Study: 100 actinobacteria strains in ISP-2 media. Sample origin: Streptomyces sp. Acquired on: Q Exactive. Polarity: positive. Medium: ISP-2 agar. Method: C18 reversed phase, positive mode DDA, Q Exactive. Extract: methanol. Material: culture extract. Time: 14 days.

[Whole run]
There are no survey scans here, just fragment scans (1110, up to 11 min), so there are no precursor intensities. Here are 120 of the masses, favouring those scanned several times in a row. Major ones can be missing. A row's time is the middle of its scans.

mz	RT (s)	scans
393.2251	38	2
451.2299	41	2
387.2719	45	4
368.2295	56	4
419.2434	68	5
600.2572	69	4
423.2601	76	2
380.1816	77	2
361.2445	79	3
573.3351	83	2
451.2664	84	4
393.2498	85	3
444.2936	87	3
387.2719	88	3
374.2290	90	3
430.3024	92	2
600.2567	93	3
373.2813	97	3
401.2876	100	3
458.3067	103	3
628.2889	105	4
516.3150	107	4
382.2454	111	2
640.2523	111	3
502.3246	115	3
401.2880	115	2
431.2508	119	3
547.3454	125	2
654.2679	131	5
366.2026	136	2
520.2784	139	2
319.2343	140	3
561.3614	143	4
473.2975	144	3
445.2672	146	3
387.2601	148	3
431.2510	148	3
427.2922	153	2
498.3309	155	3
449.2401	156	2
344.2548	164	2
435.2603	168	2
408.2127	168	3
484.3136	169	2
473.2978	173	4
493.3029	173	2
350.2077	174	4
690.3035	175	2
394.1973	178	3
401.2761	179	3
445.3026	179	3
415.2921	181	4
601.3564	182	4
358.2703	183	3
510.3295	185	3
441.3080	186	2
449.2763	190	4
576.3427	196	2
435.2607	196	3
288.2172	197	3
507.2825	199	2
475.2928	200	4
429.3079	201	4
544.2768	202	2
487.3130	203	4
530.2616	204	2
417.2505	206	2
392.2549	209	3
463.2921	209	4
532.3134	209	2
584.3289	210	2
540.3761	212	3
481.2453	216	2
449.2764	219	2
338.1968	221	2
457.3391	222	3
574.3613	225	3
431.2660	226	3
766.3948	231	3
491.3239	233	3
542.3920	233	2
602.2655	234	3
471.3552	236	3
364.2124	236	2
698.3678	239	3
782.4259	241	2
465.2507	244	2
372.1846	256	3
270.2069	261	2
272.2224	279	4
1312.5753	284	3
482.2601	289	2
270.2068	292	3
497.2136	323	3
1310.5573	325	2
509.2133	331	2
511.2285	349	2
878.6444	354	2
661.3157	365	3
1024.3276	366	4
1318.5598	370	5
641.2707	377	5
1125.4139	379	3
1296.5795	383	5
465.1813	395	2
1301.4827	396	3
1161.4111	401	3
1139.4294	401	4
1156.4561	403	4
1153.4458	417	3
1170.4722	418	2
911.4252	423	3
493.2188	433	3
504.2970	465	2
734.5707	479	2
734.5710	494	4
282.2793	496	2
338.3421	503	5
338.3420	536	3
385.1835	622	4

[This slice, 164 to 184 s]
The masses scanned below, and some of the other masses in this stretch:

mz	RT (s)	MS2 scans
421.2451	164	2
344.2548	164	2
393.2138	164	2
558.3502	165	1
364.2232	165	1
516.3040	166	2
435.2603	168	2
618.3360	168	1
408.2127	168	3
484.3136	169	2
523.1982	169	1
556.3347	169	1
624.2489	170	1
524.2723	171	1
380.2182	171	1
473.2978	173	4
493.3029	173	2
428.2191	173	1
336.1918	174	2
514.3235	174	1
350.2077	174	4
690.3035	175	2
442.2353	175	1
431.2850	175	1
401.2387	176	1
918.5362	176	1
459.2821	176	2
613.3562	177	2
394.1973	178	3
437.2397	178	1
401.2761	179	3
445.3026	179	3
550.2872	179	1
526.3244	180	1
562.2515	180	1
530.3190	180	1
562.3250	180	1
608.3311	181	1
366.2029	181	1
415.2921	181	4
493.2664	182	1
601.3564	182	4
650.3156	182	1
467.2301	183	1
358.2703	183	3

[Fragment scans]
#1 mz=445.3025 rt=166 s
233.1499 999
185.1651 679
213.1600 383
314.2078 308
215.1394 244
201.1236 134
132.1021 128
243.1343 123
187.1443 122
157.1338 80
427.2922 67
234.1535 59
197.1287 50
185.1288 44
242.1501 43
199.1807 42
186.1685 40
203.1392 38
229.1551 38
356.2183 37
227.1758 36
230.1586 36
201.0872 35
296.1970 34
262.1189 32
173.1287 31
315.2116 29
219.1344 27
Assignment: Ion C21H41N4O6+, likely [M+H]+ of C21H40N4O6; structure open. (p = 0.96).
Assigned peaks: m/z 132.1021 C6H14NO2+; m/z 157.1338 C8H17N2O+; m/z 185.1288 C9H17N2O2+; m/z 185.1651 C10H21N2O+; m/z 187.1443 C9H19N2O2+; m/z 197.1287 C10H17N2O2+; m/z 199.1807 C11H23N2O+; m/z 201.1236 C9H17N2O3+; m/z 213.1600 C11H21N2O2+; m/z 215.1394 C10H19N2O3+; m/z 233.1499 C10H21N2O4+; m/z 242.1501 C11H20N3O3+; m/z 243.1343 C11H19N2O4+; m/z 314.2078 C15H28N3O4+; m/z 427.2922 C21H39N4O5+

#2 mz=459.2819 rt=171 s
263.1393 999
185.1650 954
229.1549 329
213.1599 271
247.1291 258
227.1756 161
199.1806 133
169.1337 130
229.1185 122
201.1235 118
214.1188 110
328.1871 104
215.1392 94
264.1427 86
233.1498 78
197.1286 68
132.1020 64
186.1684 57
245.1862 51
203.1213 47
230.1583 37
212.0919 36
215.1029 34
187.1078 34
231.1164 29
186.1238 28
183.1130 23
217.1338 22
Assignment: Ion C21H39N4O7+, likely [M+H]+ of C21H38N4O7; structure open. (p = 0.96). Class: Polypeptides.
Assigned peaks: m/z 132.1020 C6H14NO2+; m/z 169.1337 C9H17N2O+; m/z 185.1650 C10H21N2O+; m/z 197.1286 C10H17N2O2+; m/z 199.1806 C11H23N2O+; m/z 201.1235 C9H17N2O3+; m/z 213.1599 C11H21N2O2+; m/z 214.1188 C9H16N3O3+; m/z 215.1392 C10H19N2O3+; m/z 227.1756 C12H23N2O2+; m/z 229.1185 C10H17N2O4+; m/z 229.1549 C11H21N2O3+; m/z 233.1498 C10H21N2O4+; m/z 245.1862 C12H25N2O3+; m/z 247.1291 C10H19N2O5+; m/z 328.1871 C15H26N3O5+

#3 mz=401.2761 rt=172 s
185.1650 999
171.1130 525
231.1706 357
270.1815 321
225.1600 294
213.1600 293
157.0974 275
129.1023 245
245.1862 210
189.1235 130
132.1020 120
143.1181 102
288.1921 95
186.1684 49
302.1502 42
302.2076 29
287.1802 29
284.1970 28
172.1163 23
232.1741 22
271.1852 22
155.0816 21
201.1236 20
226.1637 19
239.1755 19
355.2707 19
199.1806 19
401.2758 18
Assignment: Ion C19H37N4O5+, likely [M+H]+ of C19H36N4O5; structure open. (p = 0.99). Class: Polypeptides.
Assigned peaks: m/z 129.1023 C6H13N2O+; m/z 132.1020 C6H14NO2+; m/z 143.1181 C7H15N2O+; m/z 157.0974 C7H13N2O2+; m/z 171.1130 C8H15N2O2+; m/z 185.1650 C10H21N2O+; m/z 189.1235 C8H17N2O3+; m/z 213.1600 C11H21N2O2+; m/z 225.1600 C12H21N2O2+; m/z 231.1706 C11H23N2O3+; m/z 245.1862 C12H25N2O3+; m/z 270.1815 C13H24N3O3+; m/z 288.1921 C13H26N3O4+; m/z 401.2758 C19H37N4O5+ (precursor)

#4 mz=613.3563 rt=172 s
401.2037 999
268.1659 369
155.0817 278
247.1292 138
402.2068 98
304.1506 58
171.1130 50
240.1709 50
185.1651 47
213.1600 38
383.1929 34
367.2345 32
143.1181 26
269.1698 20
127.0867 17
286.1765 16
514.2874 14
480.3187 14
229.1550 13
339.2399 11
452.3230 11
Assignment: Ion C28H49N6O9+, likely [M+H]+ of C28H48N6O9; structure open. This scan alone may not settle the call. (p = 0.93).
Assigned peaks: m/z 155.0817 C7H11N2O2+; m/z 171.1130 C8H15N2O2+; m/z 185.1651 C10H21N2O+; m/z 240.1709 C12H22N3O2+; m/z 247.1292 C10H19N2O5+; m/z 268.1659 C13H22N3O3+; m/z 304.1506 C12H22N3O6+; m/z 401.2037 C17H29N4O7+

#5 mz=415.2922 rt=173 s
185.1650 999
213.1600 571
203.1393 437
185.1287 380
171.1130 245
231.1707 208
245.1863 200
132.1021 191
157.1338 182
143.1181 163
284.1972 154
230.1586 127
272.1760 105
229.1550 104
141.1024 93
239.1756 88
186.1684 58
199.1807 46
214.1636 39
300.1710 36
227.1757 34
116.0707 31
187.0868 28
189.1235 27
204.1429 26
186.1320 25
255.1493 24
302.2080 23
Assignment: Ion C20H39N4O5+, likely [M+H]+ of C20H38N4O5; structure open. (p = 0.99). Class: Polypeptides.
Candidates for C20H38N4O5 [M+H]+, with the chance of each: 0.04 CC(C)CC(NC(=O)C(C)NC(=O)C(CC(C)C)NC(=O)C(N)C(C)C)C(=O)O; 0.03 CCC(C)C(N)C(=O)NC(C(=O)NC(C)C(=O)NC(CC(C)C)C(=O)O)C(C)C (in silico); 0.03 CC(C)CC(N)C(=O)NC(C(=O)NC(C)C(=O)NC(CC(C)C)C(=O)O)C(C)C (in silico); 0.03 CCC(C)C(N)C(=O)NC(C(=O)NC(C)C(=O)NC(C(=O)O)C(C)CC)C(C)C (in silico); 0.87 none of these
Assigned peaks: m/z 132.1021 C6H14NO2+; m/z 141.1024 C7H13N2O+; m/z 143.1181 C7H15N2O+; m/z 157.1338 C8H17N2O+; m/z 171.1130 C8H15N2O2+; m/z 185.1287 C9H17N2O2+; m/z 185.1650 C10H21N2O+; m/z 199.1807 C11H23N2O+; m/z 203.1393 C9H19N2O3+; m/z 213.1600 C11H21N2O2+; m/z 229.1550 C11H21N2O3+; m/z 231.1707 C11H23N2O3+; m/z 239.1756 C13H23N2O2+; m/z 245.1863 C12H25N2O3+; m/z 284.1972 C14H26N3O3+

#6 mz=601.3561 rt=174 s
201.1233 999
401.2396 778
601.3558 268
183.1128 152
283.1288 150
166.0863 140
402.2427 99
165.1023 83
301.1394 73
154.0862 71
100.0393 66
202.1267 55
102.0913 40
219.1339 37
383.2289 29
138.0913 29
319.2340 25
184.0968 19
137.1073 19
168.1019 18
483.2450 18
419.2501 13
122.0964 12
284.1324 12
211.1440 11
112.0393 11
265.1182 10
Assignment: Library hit: deferrioxamine E; C27H48N6O9; [M+H]+; O=C1CCC(=O)N(O)CCCCCNC(=O)CCC(=O)N(O)CCCCCNC(=O)CCC(=O)N(O)CCCCCN1. Isomers are not excluded.
Assigned peaks: m/z 100.0393 C4H6NO2+; m/z 102.0913 C5H12NO+; m/z 112.0393 C5H6NO2+; m/z 138.0913 C8H12NO+; m/z 154.0862 C8H12NO2+; m/z 165.1023 C9H13N2O+; m/z 166.0863 C9H12NO2+; m/z 168.1019 C9H14NO2+; m/z 183.1128 C9H15N2O2+; m/z 201.1233 C9H17N2O3+; m/z 219.1339 C9H19N2O4+; m/z 283.1288 C13H19N2O5+; m/z 301.1394 C13H21N2O6+; m/z 319.2340 C14H31N4O4+; m/z 401.2396 C18H33N4O6+; m/z 419.2501 C18H35N4O7+; m/z 483.2450 C22H35N4O8+; m/z 601.3558 C27H49N6O9+ (precursor)

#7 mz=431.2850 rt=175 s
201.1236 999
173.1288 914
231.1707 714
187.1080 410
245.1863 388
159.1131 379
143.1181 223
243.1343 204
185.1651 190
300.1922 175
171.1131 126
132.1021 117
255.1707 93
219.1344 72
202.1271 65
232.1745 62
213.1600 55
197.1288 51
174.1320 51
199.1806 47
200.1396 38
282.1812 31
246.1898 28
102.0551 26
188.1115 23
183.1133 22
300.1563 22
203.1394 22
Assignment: Ion C20H39N4O6+, likely [M+H]+ of C20H38N4O6; structure open. (p = 0.91).
Candidates for C20H38N4O6 [M+H]+, with the chance of each: 0.08 CC(C)CC(NC(=O)C(NC(=O)C(NC(=O)C(N)C(C)O)C(C)C)C(C)C)C(=O)O (in silico); 0.06 CCC(C)C(NC(=O)C(NC(=O)C(NC(=O)C(N)C(C)O)C(C)C)C(C)C)C(=O)O (in silico); 0.86 none of these
Assigned peaks: m/z 132.1021 C6H14NO2+; m/z 143.1181 C7H15N2O+; m/z 159.1131 C7H15N2O2+; m/z 171.1131 C8H15N2O2+; m/z 173.1288 C8H17N2O2+; m/z 185.1651 C10H21N2O+; m/z 187.1080 C8H15N2O3+; m/z 197.1288 C10H17N2O2+; m/z 199.1806 C11H23N2O+; m/z 201.1236 C9H17N2O3+; m/z 213.1600 C11H21N2O2+; m/z 219.1344 C9H19N2O4+; m/z 231.1707 C11H23N2O3+; m/z 243.1343 C11H19N2O4+; m/z 245.1863 C12H25N2O3+; m/z 255.1707 C13H23N2O3+; m/z 300.1922 C14H26N3O4+

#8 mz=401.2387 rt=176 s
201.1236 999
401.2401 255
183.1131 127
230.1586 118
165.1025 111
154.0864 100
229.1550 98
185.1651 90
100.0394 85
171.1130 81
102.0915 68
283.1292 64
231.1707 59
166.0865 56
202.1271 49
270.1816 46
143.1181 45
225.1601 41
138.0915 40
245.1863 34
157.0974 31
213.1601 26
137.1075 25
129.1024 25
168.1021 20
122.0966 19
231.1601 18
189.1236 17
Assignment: Formula C18H32N4O6, ion [M+H]+. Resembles Bisucaberin (O=C1CCC(=O)N(O)CCCCCNC(=O)CCC(=O)N(O)CCCCCN1) but not peak for peak; possibly an isomer.
Assigned peaks: m/z 100.0394 C4H6NO2+; m/z 122.0966 C8H12N+; m/z 137.1075 C8H13N2+; m/z 138.0915 C8H12NO+; m/z 154.0864 C8H12NO2+; m/z 165.1025 C9H13N2O+; m/z 166.0865 C9H12NO2+; m/z 168.1021 C9H14NO2+; m/z 183.1131 C9H15N2O2+; m/z 201.1236 C9H17N2O3+; m/z 283.1292 C13H19N2O5+; m/z 401.2401 C18H33N4O6+ (precursor)

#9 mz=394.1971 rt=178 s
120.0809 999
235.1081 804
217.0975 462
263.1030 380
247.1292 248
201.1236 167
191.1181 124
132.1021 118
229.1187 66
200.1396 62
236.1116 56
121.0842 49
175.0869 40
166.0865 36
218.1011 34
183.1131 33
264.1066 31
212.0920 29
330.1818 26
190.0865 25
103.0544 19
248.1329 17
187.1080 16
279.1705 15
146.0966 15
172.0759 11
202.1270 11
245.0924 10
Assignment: Ion C19H28N3O6+, likely [M+H]+ of C19H27N3O6; structure open. (p = 0.97). Class: Polypeptides.
Candidates for C19H27N3O6 [M+H]+, with the chance of each: 0.19 Phe-Asp-Ile, CCC(C)C(NC(=O)C(CC(=O)O)NC(=O)C(N)Cc1ccccc1)C(=O)O; 0.13 Phe-Asp-Leu, CC(C)CC(NC(=O)C(CC(=O)O)NC(=O)C(N)Cc1ccccc1)C(=O)O; 0.68 none of these
Assigned peaks: m/z 120.0809 C8H10N+; m/z 132.1021 C6H14NO2+; m/z 175.0869 C10H11N2O+; m/z 191.1181 C11H15N2O+; m/z 200.1396 C9H18N3O2+; m/z 201.1236 C9H17N2O3+; m/z 217.0975 C12H13N2O2+; m/z 229.1187 C10H17N2O4+; m/z 235.1081 C12H15N2O3+; m/z 247.1292 C10H19N2O5+; m/z 263.1030 C13H15N2O4+

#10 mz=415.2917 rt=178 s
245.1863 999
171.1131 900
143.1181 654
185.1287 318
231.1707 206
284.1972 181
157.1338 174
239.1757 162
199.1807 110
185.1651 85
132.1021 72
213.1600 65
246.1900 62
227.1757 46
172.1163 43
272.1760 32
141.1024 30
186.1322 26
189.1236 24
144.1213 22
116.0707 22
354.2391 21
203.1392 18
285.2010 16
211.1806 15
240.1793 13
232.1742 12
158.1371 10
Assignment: Ion C20H39N4O5+, likely [M+H]+ of C20H38N4O5; structure open. (p = 0.99).
Assigned peaks: m/z 132.1021 C6H14NO2+; m/z 143.1181 C7H15N2O+; m/z 157.1338 C8H17N2O+; m/z 171.1131 C8H15N2O2+; m/z 185.1287 C9H17N2O2+; m/z 185.1651 C10H21N2O+; m/z 199.1807 C11H23N2O+; m/z 213.1600 C11H21N2O2+; m/z 227.1757 C12H23N2O2+; m/z 231.1707 C11H23N2O3+; m/z 239.1757 C13H23N2O2+; m/z 245.1863 C12H25N2O3+; m/z 284.1972 C14H26N3O3+

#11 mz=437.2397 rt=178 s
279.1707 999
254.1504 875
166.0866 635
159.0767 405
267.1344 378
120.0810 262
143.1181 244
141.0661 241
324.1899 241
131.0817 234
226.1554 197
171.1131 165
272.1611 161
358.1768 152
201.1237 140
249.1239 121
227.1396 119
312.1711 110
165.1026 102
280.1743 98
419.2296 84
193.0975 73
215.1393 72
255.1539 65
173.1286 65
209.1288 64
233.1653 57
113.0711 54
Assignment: Ion C21H33N4O6+, likely [M+H]+ of C21H32N4O6; structure open. (p = 0.98).
Assigned peaks: m/z 113.0711 C5H9N2O+; m/z 120.0810 C8H10N+; m/z 131.0817 C5H11N2O2+; m/z 141.0661 C6H9N2O2+; m/z 143.1181 C7H15N2O+; m/z 159.0767 C6H11N2O3+; m/z 165.1026 C9H13N2O+; m/z 166.0866 C9H12NO2+; m/z 171.1131 C8H15N2O2+; m/z 173.1286 C8H17N2O2+; m/z 193.0975 C10H13N2O2+; m/z 201.1237 C9H17N2O3+; m/z 209.1288 C11H17N2O2+; m/z 215.1393 C10H19N2O3+; m/z 226.1554 C11H20N3O2+; m/z 227.1396 C11H19N2O3+; m/z 233.1653 C14H21N2O+; m/z 249.1239 C13H17N2O3+; m/z 254.1504 C12H20N3O3+; m/z 267.1344 C13H19N2O4+; m/z 272.1611 C12H22N3O4+; m/z 279.1707 C15H23N2O3+; m/z 312.1711 C18H22N3O2+; m/z 358.1768 C19H24N3O4+; m/z 419.2296 C21H31N4O5+

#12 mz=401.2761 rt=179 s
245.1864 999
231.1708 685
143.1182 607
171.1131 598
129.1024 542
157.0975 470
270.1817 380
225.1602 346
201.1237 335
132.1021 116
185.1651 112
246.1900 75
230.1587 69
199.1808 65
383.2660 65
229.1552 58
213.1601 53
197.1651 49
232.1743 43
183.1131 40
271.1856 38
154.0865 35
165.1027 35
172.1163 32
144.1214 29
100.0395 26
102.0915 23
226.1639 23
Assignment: Ion C19H37N4O5+, likely [M+H]+ of C19H36N4O5; structure open. (p = 0.99). Class: Polypeptides.
Assigned peaks: m/z 129.1024 C6H13N2O+; m/z 132.1021 C6H14NO2+; m/z 143.1182 C7H15N2O+; m/z 157.0975 C7H13N2O2+; m/z 171.1131 C8H15N2O2+; m/z 185.1651 C10H21N2O+; m/z 197.1651 C11H21N2O+; m/z 199.1808 C11H23N2O+; m/z 201.1237 C9H17N2O3+; m/z 213.1601 C11H21N2O2+; m/z 225.1602 C12H21N2O2+; m/z 229.1552 C11H21N2O3+; m/z 231.1708 C11H23N2O3+; m/z 245.1864 C12H25N2O3+; m/z 270.1817 C13H24N3O3+; m/z 383.2660 C19H35N4O4+

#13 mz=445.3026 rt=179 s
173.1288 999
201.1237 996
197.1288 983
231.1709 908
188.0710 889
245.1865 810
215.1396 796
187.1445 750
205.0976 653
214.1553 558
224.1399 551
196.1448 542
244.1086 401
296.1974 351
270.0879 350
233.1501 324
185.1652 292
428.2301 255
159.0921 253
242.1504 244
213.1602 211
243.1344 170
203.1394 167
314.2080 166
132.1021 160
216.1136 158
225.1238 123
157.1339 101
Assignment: Ion formula probably C21H41N4O6+. (p = 0.81).
Assigned peaks: m/z 132.1021 C6H14NO2+; m/z 157.1339 C8H17N2O+; m/z 159.0921 C10H11N2+; m/z 173.1288 C8H17N2O2+; m/z 185.1652 C10H21N2O+; m/z 187.1445 C9H19N2O2+; m/z 188.0710 C11H10NO2+; m/z 196.1448 C10H18N3O+; m/z 197.1288 C10H17N2O2+; m/z 201.1237 C9H17N2O3+; m/z 203.1394 C9H19N2O3+; m/z 205.0976 C11H13N2O2+; m/z 213.1602 C11H21N2O2+; m/z 214.1553 C10H20N3O2+; m/z 215.1396 C10H19N2O3+; m/z 216.1136 C12H14N3O+; m/z 224.1399 C11H18N3O2+; m/z 225.1238 C11H17N2O3+; m/z 231.1709 C11H23N2O3+; m/z 233.1501 C10H21N2O4+; m/z 242.1504 C11H20N3O3+; m/z 243.1344 C11H19N2O4+; m/z 244.1086 C13H14N3O2+; m/z 245.1865 C12H25N2O3+; m/z 296.1974 C15H26N3O3+; m/z 314.2080 C15H28N3O4+

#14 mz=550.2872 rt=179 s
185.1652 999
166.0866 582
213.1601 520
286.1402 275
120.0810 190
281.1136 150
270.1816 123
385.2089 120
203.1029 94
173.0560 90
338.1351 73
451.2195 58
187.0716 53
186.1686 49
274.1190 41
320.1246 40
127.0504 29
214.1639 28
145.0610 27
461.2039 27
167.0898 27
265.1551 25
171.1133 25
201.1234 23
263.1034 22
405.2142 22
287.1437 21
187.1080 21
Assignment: Ion C26H40N5O8+, likely [M+H]+ of C26H39N5O8; structure open. (p = 1.00). Class: Polypeptides.
Candidates for C26H39N5O8 [M+H]+, with the chance of each: 0.19 CC(C)CC(NC(=O)C(N)C(C)C)C(=O)NCC(=O)NC(CC(=O)O)C(=O)NC(Cc1ccccc1)C(=O)O (in silico); 0.05 CCC(C)C(NC(=O)C(N)C(C)C)C(=O)NCC(=O)NC(CC(=O)O)C(=O)NC(Cc1ccccc1)C(=O)O (in silico); 0.76 none of these
Assigned peaks: m/z 120.0810 C8H10N+; m/z 166.0866 C9H12NO2+; m/z 173.0560 C6H9N2O4+; m/z 185.1652 C10H21N2O+; m/z 187.0716 C7H11N2O4+; m/z 203.1029 C8H15N2O4+; m/z 213.1601 C11H21N2O2+; m/z 270.1816 C13H24N3O3+; m/z 274.1190 C14H16N3O3+; m/z 281.1136 C13H17N2O5+; m/z 286.1402 C12H20N3O5+; m/z 338.1351 C15H20N3O6+; m/z 385.2089 C17H29N4O6+; m/z 451.2195 C21H31N4O7+

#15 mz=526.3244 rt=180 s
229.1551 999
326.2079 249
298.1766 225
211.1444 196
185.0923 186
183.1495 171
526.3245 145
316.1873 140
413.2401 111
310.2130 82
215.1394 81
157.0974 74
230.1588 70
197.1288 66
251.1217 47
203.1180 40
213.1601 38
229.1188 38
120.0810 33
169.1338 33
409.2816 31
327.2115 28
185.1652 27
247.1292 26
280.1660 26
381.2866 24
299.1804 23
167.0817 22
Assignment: Ion C25H44N5O7+, likely [M+H]+ of C25H43N5O7; structure open. (p = 0.99). Class: Polypeptides.
Assigned peaks: m/z 157.0974 C7H13N2O2+; m/z 183.1495 C10H19N2O+; m/z 185.0923 C8H13N2O3+; m/z 197.1288 C10H17N2O2+; m/z 203.1180 C12H15N2O+; m/z 211.1444 C11H19N2O2+; m/z 215.1394 C10H19N2O3+; m/z 229.1551 C11H21N2O3+; m/z 298.1766 C14H24N3O4+; m/z 310.2130 C16H28N3O3+; m/z 316.1873 C14H26N3O5+; m/z 326.2079 C16H28N3O4+; m/z 413.2401 C19H33N4O6+; m/z 526.3245 C25H44N5O7+ (precursor)

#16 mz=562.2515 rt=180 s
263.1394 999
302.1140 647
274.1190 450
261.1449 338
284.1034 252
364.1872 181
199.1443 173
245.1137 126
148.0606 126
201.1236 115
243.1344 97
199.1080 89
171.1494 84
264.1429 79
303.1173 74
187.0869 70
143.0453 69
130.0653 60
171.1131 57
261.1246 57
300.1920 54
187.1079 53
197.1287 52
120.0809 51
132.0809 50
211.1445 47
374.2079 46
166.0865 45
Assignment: Ion C26H36N5O9+, likely [M+H]+ of C26H35N5O9; structure open. (p = 0.99). Class: Polypeptides.
Assigned peaks: m/z 120.0809 C8H10N+; m/z 130.0653 C9H8N+; m/z 132.0809 C9H10N+; m/z 143.0453 C5H7N2O3+; m/z 148.0606 C5H10NO4+; m/z 166.0865 C9H12NO2+; m/z 171.1131 C8H15N2O2+; m/z 171.1494 C9H19N2O+; m/z 187.0869 C11H11N2O+; m/z 187.1079 C8H15N2O3+; m/z 197.1287 C10H17N2O2+; m/z 199.1080 C9H15N2O3+; m/z 199.1443 C10H19N2O2+; m/z 201.1236 C9H17N2O3+; m/z 211.1445 C11H19N2O2+; m/z 243.1344 C11H19N2O4+; m/z 245.1137 C10H17N2O5+; m/z 261.1246 C14H17N2O3+; m/z 261.1449 C11H21N2O5+; m/z 263.1394 C14H19N2O3+; m/z 274.1190 C14H16N3O3+; m/z 284.1034 C15H14N3O3+; m/z 300.1920 C14H26N3O4+; m/z 302.1140 C15H16N3O4+; m/z 364.1872 C18H26N3O5+; m/z 374.2079 C20H28N3O4+

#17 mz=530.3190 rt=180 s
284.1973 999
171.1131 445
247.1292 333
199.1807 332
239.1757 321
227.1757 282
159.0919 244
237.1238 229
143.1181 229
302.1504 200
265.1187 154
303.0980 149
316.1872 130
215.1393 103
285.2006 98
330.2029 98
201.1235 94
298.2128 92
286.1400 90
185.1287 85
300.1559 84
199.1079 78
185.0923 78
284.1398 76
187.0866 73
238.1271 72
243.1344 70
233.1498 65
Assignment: Ion C24H44N5O8+, likely [M+H]+ of C24H43N5O8; structure open. (p = 0.99).
Assigned peaks: m/z 143.1181 C7H15N2O+; m/z 159.0919 C10H11N2+; m/z 171.1131 C8H15N2O2+; m/z 185.0923 C8H13N2O3+; m/z 185.1287 C9H17N2O2+; m/z 187.0866 C11H11N2O+; m/z 199.1079 C9H15N2O3+; m/z 199.1807 C11H23N2O+; m/z 201.1235 C9H17N2O3+; m/z 215.1393 C10H19N2O3+; m/z 227.1757 C12H23N2O2+; m/z 233.1498 C10H21N2O4+; m/z 237.1238 C12H17N2O3+; m/z 239.1757 C13H23N2O2+; m/z 243.1344 C11H19N2O4+; m/z 247.1292 C10H19N2O5+; m/z 265.1187 C13H17N2O4+; m/z 284.1398 C16H18N3O2+; m/z 284.1973 C14H26N3O3+; m/z 286.1400 C12H20N3O5+; m/z 298.2128 C15H28N3O3+; m/z 300.1559 C13H22N3O5+; m/z 316.1872 C14H26N3O5+; m/z 330.2029 C15H28N3O5+

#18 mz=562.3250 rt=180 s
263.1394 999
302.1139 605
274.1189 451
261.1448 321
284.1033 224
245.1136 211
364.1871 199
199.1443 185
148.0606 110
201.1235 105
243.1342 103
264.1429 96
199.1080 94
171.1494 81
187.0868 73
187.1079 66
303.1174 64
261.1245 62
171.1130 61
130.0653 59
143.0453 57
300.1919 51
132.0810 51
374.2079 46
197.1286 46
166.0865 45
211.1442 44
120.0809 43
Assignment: Ion formula probably C28H44N5O7+. (p = 0.56).
Assigned peaks: m/z 120.0809 C8H10N+; m/z 130.0653 C9H8N+; m/z 132.0810 C9H10N+; m/z 143.0453 C5H7N2O3+; m/z 148.0606 C5H10NO4+; m/z 166.0865 C9H12NO2+; m/z 171.1130 C8H15N2O2+; m/z 171.1494 C9H19N2O+; m/z 187.0868 C11H11N2O+; m/z 187.1079 C8H15N2O3+; m/z 197.1286 C10H17N2O2+; m/z 199.1080 C9H15N2O3+; m/z 199.1443 C10H19N2O2+; m/z 201.1235 C9H17N2O3+; m/z 211.1442 C11H19N2O2+; m/z 243.1342 C11H19N2O4+; m/z 245.1136 C10H17N2O5+; m/z 261.1245 C14H17N2O3+; m/z 261.1448 C11H21N2O5+; m/z 263.1394 C14H19N2O3+; m/z 274.1189 C14H16N3O3+; m/z 284.1033 C15H14N3O3+; m/z 300.1919 C14H26N3O4+; m/z 302.1139 C15H16N3O4+; m/z 364.1871 C18H26N3O5+; m/z 374.2079 C20H28N3O4+

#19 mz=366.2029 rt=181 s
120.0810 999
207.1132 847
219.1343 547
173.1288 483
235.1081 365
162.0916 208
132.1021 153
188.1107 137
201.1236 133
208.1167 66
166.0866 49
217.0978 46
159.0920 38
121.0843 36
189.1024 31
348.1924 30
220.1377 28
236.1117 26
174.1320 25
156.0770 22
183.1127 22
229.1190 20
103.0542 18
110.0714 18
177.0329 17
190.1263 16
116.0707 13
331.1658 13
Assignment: Ion C18H28N3O5+, likely [M+H]+ of C18H27N3O5; structure open. (p = 0.98). Class: Polypeptides.
Assigned peaks: m/z 120.0810 C8H10N+; m/z 132.1021 C6H14NO2+; m/z 162.0916 C10H12NO+; m/z 166.0866 C9H12NO2+; m/z 173.1288 C8H17N2O2+; m/z 201.1236 C9H17N2O3+; m/z 207.1132 C11H15N2O2+; m/z 217.0978 C12H13N2O2+; m/z 219.1343 C9H19N2O4+; m/z 235.1081 C12H15N2O3+

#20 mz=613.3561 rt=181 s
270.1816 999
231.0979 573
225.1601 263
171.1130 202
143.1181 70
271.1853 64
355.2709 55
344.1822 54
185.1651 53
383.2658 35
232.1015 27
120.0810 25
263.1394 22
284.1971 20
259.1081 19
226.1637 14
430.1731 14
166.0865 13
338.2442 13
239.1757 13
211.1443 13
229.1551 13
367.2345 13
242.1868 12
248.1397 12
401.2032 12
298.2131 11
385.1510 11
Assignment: Ion C28H49N6O9+, likely [M+H]+ of C28H48N6O9; structure open. (p = 0.98).
Assigned peaks: m/z 143.1181 C7H15N2O+; m/z 171.1130 C8H15N2O2+; m/z 185.1651 C10H21N2O+; m/z 225.1601 C12H21N2O2+; m/z 231.0979 C9H15N2O5+; m/z 270.1816 C13H24N3O3+; m/z 344.1822 C15H26N3O6+; m/z 355.2709 C18H35N4O3+

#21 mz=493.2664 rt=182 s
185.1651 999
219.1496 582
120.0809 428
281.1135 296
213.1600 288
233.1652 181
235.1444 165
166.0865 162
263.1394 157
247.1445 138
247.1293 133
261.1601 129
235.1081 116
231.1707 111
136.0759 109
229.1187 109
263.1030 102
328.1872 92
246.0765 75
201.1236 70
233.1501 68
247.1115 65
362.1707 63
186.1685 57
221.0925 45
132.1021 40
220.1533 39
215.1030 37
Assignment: Ion C24H37N4O7+, likely [M+H]+ of C24H36N4O7; structure open. (p = 1.00). Class: Polypeptides.
Assigned peaks: m/z 120.0809 C8H10N+; m/z 132.1021 C6H14NO2+; m/z 136.0759 C8H10NO+; m/z 166.0865 C9H12NO2+; m/z 185.1651 C10H21N2O+; m/z 201.1236 C9H17N2O3+; m/z 213.1600 C11H21N2O2+; m/z 219.1496 C13H19N2O+; m/z 221.0925 C11H13N2O3+; m/z 229.1187 C10H17N2O4+; m/z 231.1707 C11H23N2O3+; m/z 233.1501 C10H21N2O4+; m/z 233.1652 C14H21N2O+; m/z 235.1081 C12H15N2O3+; m/z 235.1444 C13H19N2O2+; m/z 246.0765 C13H12NO4+; m/z 247.1115 C18H15O+; m/z 247.1293 C10H19N2O5+; m/z 247.1445 C14H19N2O2+; m/z 261.1601 C15H21N2O2+; m/z 263.1030 C13H15N2O4+; m/z 263.1394 C14H19N2O3+; m/z 281.1135 C13H17N2O5+; m/z 328.1872 C15H26N3O5+; m/z 362.1707 C18H24N3O5+

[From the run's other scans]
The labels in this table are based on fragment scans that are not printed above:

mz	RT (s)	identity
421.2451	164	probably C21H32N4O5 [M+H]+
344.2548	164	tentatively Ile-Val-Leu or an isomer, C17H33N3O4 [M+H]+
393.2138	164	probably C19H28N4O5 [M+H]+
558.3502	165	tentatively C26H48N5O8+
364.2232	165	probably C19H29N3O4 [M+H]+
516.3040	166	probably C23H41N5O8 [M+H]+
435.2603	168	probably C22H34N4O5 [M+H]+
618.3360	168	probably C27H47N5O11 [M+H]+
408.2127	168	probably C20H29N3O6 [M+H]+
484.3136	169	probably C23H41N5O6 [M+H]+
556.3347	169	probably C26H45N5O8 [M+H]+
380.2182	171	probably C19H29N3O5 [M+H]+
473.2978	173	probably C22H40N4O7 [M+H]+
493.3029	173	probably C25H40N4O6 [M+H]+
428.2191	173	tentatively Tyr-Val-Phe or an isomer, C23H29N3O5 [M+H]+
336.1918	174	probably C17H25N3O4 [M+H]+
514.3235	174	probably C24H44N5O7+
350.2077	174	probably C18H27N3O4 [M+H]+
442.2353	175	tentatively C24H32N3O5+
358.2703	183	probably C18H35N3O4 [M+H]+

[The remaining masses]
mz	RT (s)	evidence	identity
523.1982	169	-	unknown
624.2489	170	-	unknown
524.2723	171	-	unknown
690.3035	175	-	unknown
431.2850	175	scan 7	probably C20H38N4O6 [M+H]+
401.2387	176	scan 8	tentatively Bisucaberin or an isomer, C18H32N4O6 [M+H]+
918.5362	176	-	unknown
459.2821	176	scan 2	probably C21H38N4O7 [M+H]+
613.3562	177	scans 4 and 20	probably C28H48N6O9 [M+H]+
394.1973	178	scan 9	probably C19H27N3O6 [M+H]+
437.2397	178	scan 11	probably C21H32N4O6 [M+H]+
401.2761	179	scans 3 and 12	probably C19H36N4O5 [M+H]+
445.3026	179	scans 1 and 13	probably C21H40N4O6 [M+H]+
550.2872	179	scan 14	probably C26H39N5O8 [M+H]+
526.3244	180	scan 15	probably C25H43N5O7 [M+H]+
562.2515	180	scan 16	probably C26H35N5O9 [M+H]+
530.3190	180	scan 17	probably C24H43N5O8 [M+H]+
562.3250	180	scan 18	tentatively C28H44N5O7+
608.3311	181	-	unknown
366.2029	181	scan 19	probably C18H27N3O5 [M+H]+
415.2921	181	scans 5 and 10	probably C20H38N4O5 [M+H]+
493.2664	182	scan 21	probably C24H36N4O7 [M+H]+
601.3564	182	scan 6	putatively deferrioxamine E, C27H48N6O9 [M+H]+
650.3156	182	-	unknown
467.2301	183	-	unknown